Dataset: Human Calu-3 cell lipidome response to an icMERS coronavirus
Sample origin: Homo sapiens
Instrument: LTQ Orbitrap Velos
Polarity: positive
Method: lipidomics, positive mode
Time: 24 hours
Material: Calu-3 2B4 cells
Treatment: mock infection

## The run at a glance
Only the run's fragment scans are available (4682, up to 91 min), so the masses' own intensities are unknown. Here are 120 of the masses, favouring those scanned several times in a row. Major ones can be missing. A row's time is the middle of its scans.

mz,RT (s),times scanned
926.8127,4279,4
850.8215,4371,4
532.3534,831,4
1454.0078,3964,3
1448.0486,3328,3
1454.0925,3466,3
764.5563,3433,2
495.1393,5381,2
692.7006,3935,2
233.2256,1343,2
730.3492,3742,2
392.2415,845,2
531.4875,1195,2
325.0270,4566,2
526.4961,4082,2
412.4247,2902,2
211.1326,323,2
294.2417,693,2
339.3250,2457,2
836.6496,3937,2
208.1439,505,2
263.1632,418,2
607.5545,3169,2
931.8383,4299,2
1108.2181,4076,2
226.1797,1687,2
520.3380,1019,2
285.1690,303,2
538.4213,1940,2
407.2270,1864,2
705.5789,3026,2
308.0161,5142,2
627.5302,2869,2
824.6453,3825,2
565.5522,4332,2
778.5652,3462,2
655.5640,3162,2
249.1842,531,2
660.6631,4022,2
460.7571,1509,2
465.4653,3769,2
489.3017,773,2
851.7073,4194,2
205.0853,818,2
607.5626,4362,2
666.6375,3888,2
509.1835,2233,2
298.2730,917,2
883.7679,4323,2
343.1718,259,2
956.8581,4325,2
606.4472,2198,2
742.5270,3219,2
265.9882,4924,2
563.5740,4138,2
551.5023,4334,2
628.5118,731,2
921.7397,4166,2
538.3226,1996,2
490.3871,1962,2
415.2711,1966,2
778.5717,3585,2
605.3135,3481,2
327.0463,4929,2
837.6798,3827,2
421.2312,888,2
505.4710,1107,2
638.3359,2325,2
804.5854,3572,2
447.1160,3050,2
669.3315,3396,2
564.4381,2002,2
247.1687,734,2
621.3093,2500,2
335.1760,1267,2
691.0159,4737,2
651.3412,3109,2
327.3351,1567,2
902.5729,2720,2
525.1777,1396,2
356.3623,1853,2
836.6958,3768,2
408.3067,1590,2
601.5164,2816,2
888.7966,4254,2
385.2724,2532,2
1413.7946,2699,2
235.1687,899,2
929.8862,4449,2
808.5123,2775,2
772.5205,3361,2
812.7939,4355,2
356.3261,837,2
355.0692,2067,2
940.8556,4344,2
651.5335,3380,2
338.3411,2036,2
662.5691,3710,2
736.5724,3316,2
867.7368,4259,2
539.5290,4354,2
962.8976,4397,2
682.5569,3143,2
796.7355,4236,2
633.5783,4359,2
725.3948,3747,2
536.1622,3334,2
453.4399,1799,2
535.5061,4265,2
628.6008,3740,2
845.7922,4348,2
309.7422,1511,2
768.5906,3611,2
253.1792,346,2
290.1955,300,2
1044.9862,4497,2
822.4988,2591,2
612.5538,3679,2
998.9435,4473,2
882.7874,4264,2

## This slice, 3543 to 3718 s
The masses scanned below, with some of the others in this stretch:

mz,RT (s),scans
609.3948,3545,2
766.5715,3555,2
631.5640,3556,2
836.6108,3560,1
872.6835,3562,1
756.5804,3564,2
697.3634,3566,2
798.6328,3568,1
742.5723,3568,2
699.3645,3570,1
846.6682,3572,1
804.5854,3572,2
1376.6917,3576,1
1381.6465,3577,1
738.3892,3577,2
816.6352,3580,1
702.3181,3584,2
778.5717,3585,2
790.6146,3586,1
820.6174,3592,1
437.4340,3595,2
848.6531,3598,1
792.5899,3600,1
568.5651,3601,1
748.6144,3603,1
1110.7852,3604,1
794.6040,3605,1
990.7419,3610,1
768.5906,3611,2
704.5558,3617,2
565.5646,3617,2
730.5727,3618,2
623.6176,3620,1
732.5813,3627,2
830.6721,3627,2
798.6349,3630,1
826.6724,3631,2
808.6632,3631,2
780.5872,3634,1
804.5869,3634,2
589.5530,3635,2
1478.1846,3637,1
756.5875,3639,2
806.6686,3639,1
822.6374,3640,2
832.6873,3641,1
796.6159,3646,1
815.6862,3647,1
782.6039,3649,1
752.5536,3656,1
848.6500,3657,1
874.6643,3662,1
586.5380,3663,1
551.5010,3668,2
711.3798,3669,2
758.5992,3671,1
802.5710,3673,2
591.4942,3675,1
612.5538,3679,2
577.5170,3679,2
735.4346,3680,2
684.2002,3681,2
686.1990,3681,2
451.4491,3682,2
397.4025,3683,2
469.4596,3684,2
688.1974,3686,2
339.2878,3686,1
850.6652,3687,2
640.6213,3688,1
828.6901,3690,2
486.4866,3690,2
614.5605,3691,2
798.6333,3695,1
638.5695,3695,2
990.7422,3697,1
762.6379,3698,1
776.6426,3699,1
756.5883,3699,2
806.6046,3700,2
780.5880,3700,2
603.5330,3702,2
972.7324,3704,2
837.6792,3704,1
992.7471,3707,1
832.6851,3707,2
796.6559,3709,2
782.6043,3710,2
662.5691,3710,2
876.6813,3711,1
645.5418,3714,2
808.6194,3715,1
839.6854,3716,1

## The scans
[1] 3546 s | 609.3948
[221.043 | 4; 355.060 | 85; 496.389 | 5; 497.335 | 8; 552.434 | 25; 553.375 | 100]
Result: Ion formula probably C38H56O4P+. What was isolated is the M+2 isotope of that ion.

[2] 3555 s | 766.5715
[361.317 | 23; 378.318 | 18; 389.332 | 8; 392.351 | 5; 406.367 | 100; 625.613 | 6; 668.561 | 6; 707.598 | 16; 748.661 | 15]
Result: Ion formula probably C44H81NO7P+. A better scan would help confirm this.
Assigned peaks:
  392.351 = C25H46NO2+
  406.367 = C26H48NO2+

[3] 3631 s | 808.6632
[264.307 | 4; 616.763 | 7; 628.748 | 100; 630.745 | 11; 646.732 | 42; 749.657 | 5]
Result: Composition C48H90NO8+; not identified further. A better scan would help confirm this. Much of the strong signal is not assigned to this ion.

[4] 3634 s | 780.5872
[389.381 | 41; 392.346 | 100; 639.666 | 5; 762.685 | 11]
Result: Tentatively the lipid PE 40:3 (C45H84NO8P, [M+H-H2O]+).

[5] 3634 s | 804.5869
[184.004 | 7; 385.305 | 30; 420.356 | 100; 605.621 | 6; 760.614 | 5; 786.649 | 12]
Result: Composition C47H83NO7P+; not identified further. A better scan would help confirm this.

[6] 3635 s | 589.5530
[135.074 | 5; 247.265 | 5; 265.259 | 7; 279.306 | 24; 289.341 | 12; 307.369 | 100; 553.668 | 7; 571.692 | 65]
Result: Composition C39H73O3+; not identified further. A better scan would help confirm this.

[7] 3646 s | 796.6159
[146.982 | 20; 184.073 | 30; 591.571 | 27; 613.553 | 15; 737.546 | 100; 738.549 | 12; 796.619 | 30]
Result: Ion formula probably C44H88NNaO7P+.
Assigned peaks:
  146.982 = C2H5NaO4P+
  737.546 = C41H79NaO7P+ (C3H9N lost)
  796.619 = C44H88NNaO7P+ precursor

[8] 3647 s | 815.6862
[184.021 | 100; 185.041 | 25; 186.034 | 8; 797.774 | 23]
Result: Ion formula probably C47H94N2O6P+. What was isolated is the M+2 isotope of that ion.

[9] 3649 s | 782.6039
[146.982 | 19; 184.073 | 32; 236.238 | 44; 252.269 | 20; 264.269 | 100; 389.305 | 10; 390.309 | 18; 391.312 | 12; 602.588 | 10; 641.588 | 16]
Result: Ion formula probably C45H85NO7P+.
Assigned peaks:
  184.073 = C5H15NO4P+
  236.238 = C16H30N+
  252.269 = C17H34N+
  264.269 = C18H34N+
  389.305 = C25H41O3+
  602.588 = C40H76NO2+
  641.588 = C43H77O3+

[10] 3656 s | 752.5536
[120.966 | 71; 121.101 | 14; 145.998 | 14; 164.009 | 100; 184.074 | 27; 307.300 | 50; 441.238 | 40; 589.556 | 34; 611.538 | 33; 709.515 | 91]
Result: Composition C41H80NNaO7P+; not identified further. Another ion of the same compound would help confirm this.
Assigned peaks:
  121.101 = C9H13+
  145.998 = C2H6NNaO3P+
  164.009 = C2H8NNaO4P+
  307.300 = C21H39O+
  441.238 = C21H39NaO6P+
  589.556 = C39H73O3+
  611.538 = C39H72NaO3+
  709.515 = C39H75NaO7P+ (C2H5N lost)

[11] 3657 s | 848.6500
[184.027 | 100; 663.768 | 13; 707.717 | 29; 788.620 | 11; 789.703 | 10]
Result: Ion formula probably C50H91NO7P+. A better scan would help confirm this.

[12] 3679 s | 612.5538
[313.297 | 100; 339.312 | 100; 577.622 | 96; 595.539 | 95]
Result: Ion formula probably C37H74NO5+. A better scan would help confirm this.

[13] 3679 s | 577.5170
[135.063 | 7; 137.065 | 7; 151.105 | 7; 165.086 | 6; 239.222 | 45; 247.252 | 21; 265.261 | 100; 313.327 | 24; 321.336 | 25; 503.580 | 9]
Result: Composition C37H69O4+; not identified further. A better scan would help confirm this.

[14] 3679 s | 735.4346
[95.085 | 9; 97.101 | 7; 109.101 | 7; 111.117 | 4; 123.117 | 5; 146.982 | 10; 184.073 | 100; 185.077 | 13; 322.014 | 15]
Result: Low-mass fragments fit 109.101 C8H13+, 97.101 C7H13+, 95.085 C7H11+.

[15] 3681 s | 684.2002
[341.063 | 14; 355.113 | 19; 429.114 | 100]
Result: Likely siloxane background ion. A better scan would help confirm this.

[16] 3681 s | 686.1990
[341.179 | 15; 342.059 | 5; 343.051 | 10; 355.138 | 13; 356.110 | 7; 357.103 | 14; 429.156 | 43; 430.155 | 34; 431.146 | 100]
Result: Likely siloxane background ion. A better scan would help confirm this.

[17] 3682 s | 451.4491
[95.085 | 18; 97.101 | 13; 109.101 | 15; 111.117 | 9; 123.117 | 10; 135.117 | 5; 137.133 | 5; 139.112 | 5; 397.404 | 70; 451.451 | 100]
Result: Precursor ion composition C30H59O2+; no structure assigned.
Assigned peaks:
  95.085 = C7H11+
  97.101 = C7H13+
  109.101 = C8H13+
  111.117 = C8H15+
  123.117 = C9H15+
  135.117 = C10H15+
  137.133 = C10H17+
  139.112 = C9H15O+
  397.404 = C26H53O2+ (C4H6 lost)
  451.451 = C30H59O2+ precursor

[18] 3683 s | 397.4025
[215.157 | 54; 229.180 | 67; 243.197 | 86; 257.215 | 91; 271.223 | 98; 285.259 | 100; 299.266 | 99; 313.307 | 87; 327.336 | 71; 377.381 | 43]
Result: Ion formula probably C26H53O2+. Much of the strong signal is not assigned to this ion.

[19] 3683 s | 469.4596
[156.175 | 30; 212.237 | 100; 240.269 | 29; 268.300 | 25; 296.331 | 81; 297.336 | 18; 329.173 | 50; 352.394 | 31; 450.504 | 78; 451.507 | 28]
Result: Ion formula probably C30H61O3+. A better scan would help confirm this.

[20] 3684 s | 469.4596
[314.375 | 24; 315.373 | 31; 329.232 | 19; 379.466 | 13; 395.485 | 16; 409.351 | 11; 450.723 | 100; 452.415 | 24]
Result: Ion formula probably C30H61O3+. A better scan would help confirm this.

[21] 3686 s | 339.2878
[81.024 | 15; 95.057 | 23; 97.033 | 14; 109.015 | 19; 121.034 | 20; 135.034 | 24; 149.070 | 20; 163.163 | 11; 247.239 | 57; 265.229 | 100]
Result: Ion formula probably C21H39O3+. A better scan would help confirm this. Much of the strong signal is not assigned to this ion.

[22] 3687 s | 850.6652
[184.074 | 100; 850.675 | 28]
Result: C50H93NO7P+; most likely C50H92NO7P as [M+H]+. No structure assigned.
Assigned peaks:
  184.074 = C5H15NO4P+
  850.675 = C50H93NO7P+ precursor

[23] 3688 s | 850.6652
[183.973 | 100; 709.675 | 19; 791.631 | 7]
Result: Ion formula probably C50H93NO7P+. A better scan would help confirm this.

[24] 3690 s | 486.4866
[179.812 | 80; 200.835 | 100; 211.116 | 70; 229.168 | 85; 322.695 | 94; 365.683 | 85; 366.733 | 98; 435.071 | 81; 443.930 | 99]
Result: Ion formula probably C30H64NO3+.

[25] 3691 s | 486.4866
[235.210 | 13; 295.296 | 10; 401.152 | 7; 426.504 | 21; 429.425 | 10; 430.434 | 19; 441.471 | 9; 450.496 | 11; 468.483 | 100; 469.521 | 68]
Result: Ion formula probably C30H64NO3+.

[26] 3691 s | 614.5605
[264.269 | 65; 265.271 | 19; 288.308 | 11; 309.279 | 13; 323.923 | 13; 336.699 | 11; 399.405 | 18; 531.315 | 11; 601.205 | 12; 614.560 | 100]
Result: Likely inorganic or metal-containing ion. A better scan would help confirm this.

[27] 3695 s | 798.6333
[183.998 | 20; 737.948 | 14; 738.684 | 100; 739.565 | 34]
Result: Ion formula probably C46H89NO7P+. A better scan would help confirm this. Much of the strong signal is not assigned to this ion.

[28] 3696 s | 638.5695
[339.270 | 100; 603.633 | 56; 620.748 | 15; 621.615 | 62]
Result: Ion formula probably C39H76NO5+. Much of the strong signal is not assigned to this ion.

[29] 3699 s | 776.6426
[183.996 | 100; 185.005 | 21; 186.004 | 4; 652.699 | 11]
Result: Ion formula probably C44H89NO7P+. What was isolated is the M+2 isotope of that ion.

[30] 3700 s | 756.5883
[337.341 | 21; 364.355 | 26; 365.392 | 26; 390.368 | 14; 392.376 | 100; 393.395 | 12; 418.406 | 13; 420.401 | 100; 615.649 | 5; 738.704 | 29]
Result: Composition C43H83NO7P+; not identified further. A better scan would help confirm this. Much of the strong signal is not assigned to this ion.

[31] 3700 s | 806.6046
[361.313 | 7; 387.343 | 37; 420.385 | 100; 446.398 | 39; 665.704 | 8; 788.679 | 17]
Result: Tentatively the lipid PE 42:4 (C47H86NO8P, [M+H-H2O]+).
Assigned peaks:
  420.385 = C27H50NO2+
  446.398 = C29H52NO2+

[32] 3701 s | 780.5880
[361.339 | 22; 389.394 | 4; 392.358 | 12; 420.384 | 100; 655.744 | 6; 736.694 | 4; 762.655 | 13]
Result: Ion formula probably C45H83NO7P+. A better scan would help confirm this.
Assigned peaks:
  420.384 = C27H50NO2+

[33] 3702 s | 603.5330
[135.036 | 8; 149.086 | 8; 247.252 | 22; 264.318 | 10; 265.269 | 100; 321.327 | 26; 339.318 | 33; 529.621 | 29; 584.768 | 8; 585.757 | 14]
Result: Composition C39H71O4+; not identified further. A better scan would help confirm this. Much of the strong signal is not assigned to this ion.

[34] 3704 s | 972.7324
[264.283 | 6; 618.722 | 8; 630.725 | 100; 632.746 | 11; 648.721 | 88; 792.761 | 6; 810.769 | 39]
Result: Composition C54H102NO13+; not identified further. A better scan would help confirm this.

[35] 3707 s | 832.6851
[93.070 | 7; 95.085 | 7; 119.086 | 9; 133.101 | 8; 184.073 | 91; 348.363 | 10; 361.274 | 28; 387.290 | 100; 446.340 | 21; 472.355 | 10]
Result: Low-mass fragments fit 133.101 C10H13+, 119.086 C9H11+, 95.085 C7H11+, 93.070 C7H9+.

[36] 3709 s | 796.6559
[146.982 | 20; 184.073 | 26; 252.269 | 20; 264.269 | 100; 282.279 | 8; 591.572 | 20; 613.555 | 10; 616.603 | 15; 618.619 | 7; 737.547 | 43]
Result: Ion formula probably C47H91NO6P+. Another ion of the same compound would help confirm this.
Assigned peaks:
  184.073 = C5H15NO4P+
  252.269 = C17H34N+
  264.269 = C18H34N+
  282.279 = C18H36NO+
  591.572 = C39H75O3+
  613.555 = C41H73O3+
  616.603 = C41H78NO2+
  618.619 = C41H80NO2+

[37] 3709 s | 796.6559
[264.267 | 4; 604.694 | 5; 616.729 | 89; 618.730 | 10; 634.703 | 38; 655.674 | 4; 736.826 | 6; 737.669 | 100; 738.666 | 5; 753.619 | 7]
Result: Ion formula probably C47H91NO6P+. Another ion of the same compound would help confirm this.

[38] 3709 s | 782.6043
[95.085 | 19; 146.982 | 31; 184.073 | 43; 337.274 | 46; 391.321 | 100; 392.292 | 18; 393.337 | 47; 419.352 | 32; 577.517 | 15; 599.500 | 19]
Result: Composition C45H85NO7P+; not identified further. Class: Glycerophospholipids. A better scan would help confirm this.
Assigned peaks:
  95.085 = C7H11+
  184.073 = C5H15NO4P+
  337.274 = C21H37O3+
  391.321 = C25H43O3+
  392.292 = C20H43NO4P+
  393.337 = C25H45O3+
  419.352 = C27H47O3+
  577.517 = C37H69O4+

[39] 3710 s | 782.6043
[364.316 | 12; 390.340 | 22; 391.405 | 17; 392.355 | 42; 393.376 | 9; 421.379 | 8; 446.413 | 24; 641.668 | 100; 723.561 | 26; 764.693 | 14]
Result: Ion formula probably C45H85NO7P+. A better scan would help confirm this. Much of the strong signal is not assigned to this ion.

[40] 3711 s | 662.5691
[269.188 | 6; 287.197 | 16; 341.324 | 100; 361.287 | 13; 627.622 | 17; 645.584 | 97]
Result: Ion formula probably C41H76NO5+. A better scan would help confirm this. Much of the strong signal is not assigned to this ion.

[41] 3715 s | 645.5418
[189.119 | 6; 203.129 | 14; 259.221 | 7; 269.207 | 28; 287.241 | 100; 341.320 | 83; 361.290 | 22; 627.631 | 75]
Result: Ion formula probably C41H73O5+. A better scan would help confirm this. Much of the strong signal is not assigned to this ion.

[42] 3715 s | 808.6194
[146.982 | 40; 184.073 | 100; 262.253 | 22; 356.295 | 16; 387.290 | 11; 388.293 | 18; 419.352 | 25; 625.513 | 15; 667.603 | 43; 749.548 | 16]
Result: Ion formula probably C47H87NO7P+.
Assigned peaks:
  184.073 = C5H15NO4P+
  262.253 = C18H32N+
  356.295 = C24H38NO+
  387.290 = C25H39O3+
  419.352 = C27H47O3+
  667.603 = C45H79O3+
  749.548 = C44H78O7P+ (C3H9N lost)

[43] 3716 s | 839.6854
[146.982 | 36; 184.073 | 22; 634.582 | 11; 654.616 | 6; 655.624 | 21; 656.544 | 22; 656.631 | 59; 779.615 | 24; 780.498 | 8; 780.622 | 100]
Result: Tentatively the lipid SM 42:1;O2 (C47H95N2O6P, [M+Na]+). What was isolated is the M+2 isotope of that ion.

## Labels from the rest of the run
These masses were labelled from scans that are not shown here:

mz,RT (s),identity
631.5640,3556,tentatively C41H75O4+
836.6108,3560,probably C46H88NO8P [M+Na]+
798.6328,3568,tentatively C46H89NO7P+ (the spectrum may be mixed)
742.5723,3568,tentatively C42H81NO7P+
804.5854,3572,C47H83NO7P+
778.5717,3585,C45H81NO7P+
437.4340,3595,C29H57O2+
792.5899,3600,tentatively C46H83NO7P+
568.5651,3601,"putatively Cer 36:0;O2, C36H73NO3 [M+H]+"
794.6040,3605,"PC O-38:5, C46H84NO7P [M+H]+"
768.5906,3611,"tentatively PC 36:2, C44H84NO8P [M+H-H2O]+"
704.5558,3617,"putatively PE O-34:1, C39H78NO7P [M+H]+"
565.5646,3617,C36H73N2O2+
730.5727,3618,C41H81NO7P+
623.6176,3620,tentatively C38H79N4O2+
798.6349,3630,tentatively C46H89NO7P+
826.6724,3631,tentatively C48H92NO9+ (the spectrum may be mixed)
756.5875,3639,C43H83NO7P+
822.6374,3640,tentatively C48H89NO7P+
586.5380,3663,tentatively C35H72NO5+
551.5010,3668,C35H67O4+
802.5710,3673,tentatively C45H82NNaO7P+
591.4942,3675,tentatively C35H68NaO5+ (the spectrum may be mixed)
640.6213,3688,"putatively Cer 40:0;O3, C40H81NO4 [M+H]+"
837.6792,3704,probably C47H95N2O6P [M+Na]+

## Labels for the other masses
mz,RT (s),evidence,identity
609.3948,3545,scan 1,perhaps an isotope peak of C38H56O4P+
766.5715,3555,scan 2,tentatively C44H81NO7P+
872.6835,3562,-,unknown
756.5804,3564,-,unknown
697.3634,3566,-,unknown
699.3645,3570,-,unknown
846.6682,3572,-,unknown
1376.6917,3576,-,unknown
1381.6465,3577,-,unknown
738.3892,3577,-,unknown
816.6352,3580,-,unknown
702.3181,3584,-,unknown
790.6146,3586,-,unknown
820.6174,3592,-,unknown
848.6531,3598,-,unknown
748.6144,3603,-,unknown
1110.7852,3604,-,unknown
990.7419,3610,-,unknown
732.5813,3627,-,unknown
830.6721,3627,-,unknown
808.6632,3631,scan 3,probably C48H90NO8+ (the spectrum may be mixed)
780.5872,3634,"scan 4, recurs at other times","tentatively PE 40:3, C45H84NO8P [M+H-H2O]+ (perhaps background, or a peak's tail)"
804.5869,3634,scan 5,probably C47H83NO7P+
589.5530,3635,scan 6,probably C39H73O3+
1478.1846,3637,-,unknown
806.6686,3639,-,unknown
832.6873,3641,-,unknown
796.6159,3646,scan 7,tentatively C44H88NNaO7P+
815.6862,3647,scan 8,perhaps an isotope peak of C47H94N2O6P+
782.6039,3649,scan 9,tentatively C45H85NO7P+
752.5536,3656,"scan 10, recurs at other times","probably C41H80NNaO7P+ (perhaps background, or a peak's tail)"
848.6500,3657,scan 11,tentatively C50H91NO7P+
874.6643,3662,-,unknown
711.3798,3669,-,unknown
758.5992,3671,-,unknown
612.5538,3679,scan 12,tentatively C37H74NO5+
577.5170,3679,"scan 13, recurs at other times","probably C37H69O4+ (perhaps background, or a peak's tail)"
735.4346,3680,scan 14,unknown
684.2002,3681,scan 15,probably a siloxane background ion
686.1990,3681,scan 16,probably a siloxane background ion
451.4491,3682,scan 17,C30H59O2+
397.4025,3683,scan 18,tentatively C26H53O2+ (the spectrum may be mixed)
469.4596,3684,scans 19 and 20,tentatively C30H61O3+
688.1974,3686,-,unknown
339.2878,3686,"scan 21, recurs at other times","tentatively C21H39O3+ (the spectrum may be mixed) (perhaps background, or a peak's tail)"
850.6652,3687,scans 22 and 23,probably C50H92NO7P [M+H]+
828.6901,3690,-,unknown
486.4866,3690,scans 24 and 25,tentatively C30H64NO3+
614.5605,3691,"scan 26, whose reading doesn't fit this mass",unknown
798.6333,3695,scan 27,tentatively C46H89NO7P+ (the spectrum may be mixed)
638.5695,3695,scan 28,tentatively C39H76NO5+ (the spectrum may be mixed)
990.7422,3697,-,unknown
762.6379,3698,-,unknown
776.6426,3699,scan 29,perhaps an isotope peak of C44H89NO7P+
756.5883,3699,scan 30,probably C43H83NO7P+ (the spectrum may be mixed)
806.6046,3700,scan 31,"tentatively PE 42:4, C47H86NO8P [M+H-H2O]+"
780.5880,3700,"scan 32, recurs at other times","tentatively C45H83NO7P+ (perhaps background, or a peak's tail)"
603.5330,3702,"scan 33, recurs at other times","probably C39H71O4+ (the spectrum may be mixed) (perhaps background, or a peak's tail)"
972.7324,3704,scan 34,probably C54H102NO13+
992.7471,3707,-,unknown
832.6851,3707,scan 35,unknown
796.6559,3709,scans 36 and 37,tentatively C47H91NO6P+
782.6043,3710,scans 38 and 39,probably C45H85NO7P+
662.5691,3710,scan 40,tentatively C41H76NO5+ (the spectrum may be mixed)
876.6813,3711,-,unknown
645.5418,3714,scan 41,tentatively C41H73O5+ (the spectrum may be mixed)
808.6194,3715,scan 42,tentatively C47H87NO7P+
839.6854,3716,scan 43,perhaps an isotope peak of C47H95N2NaO6P+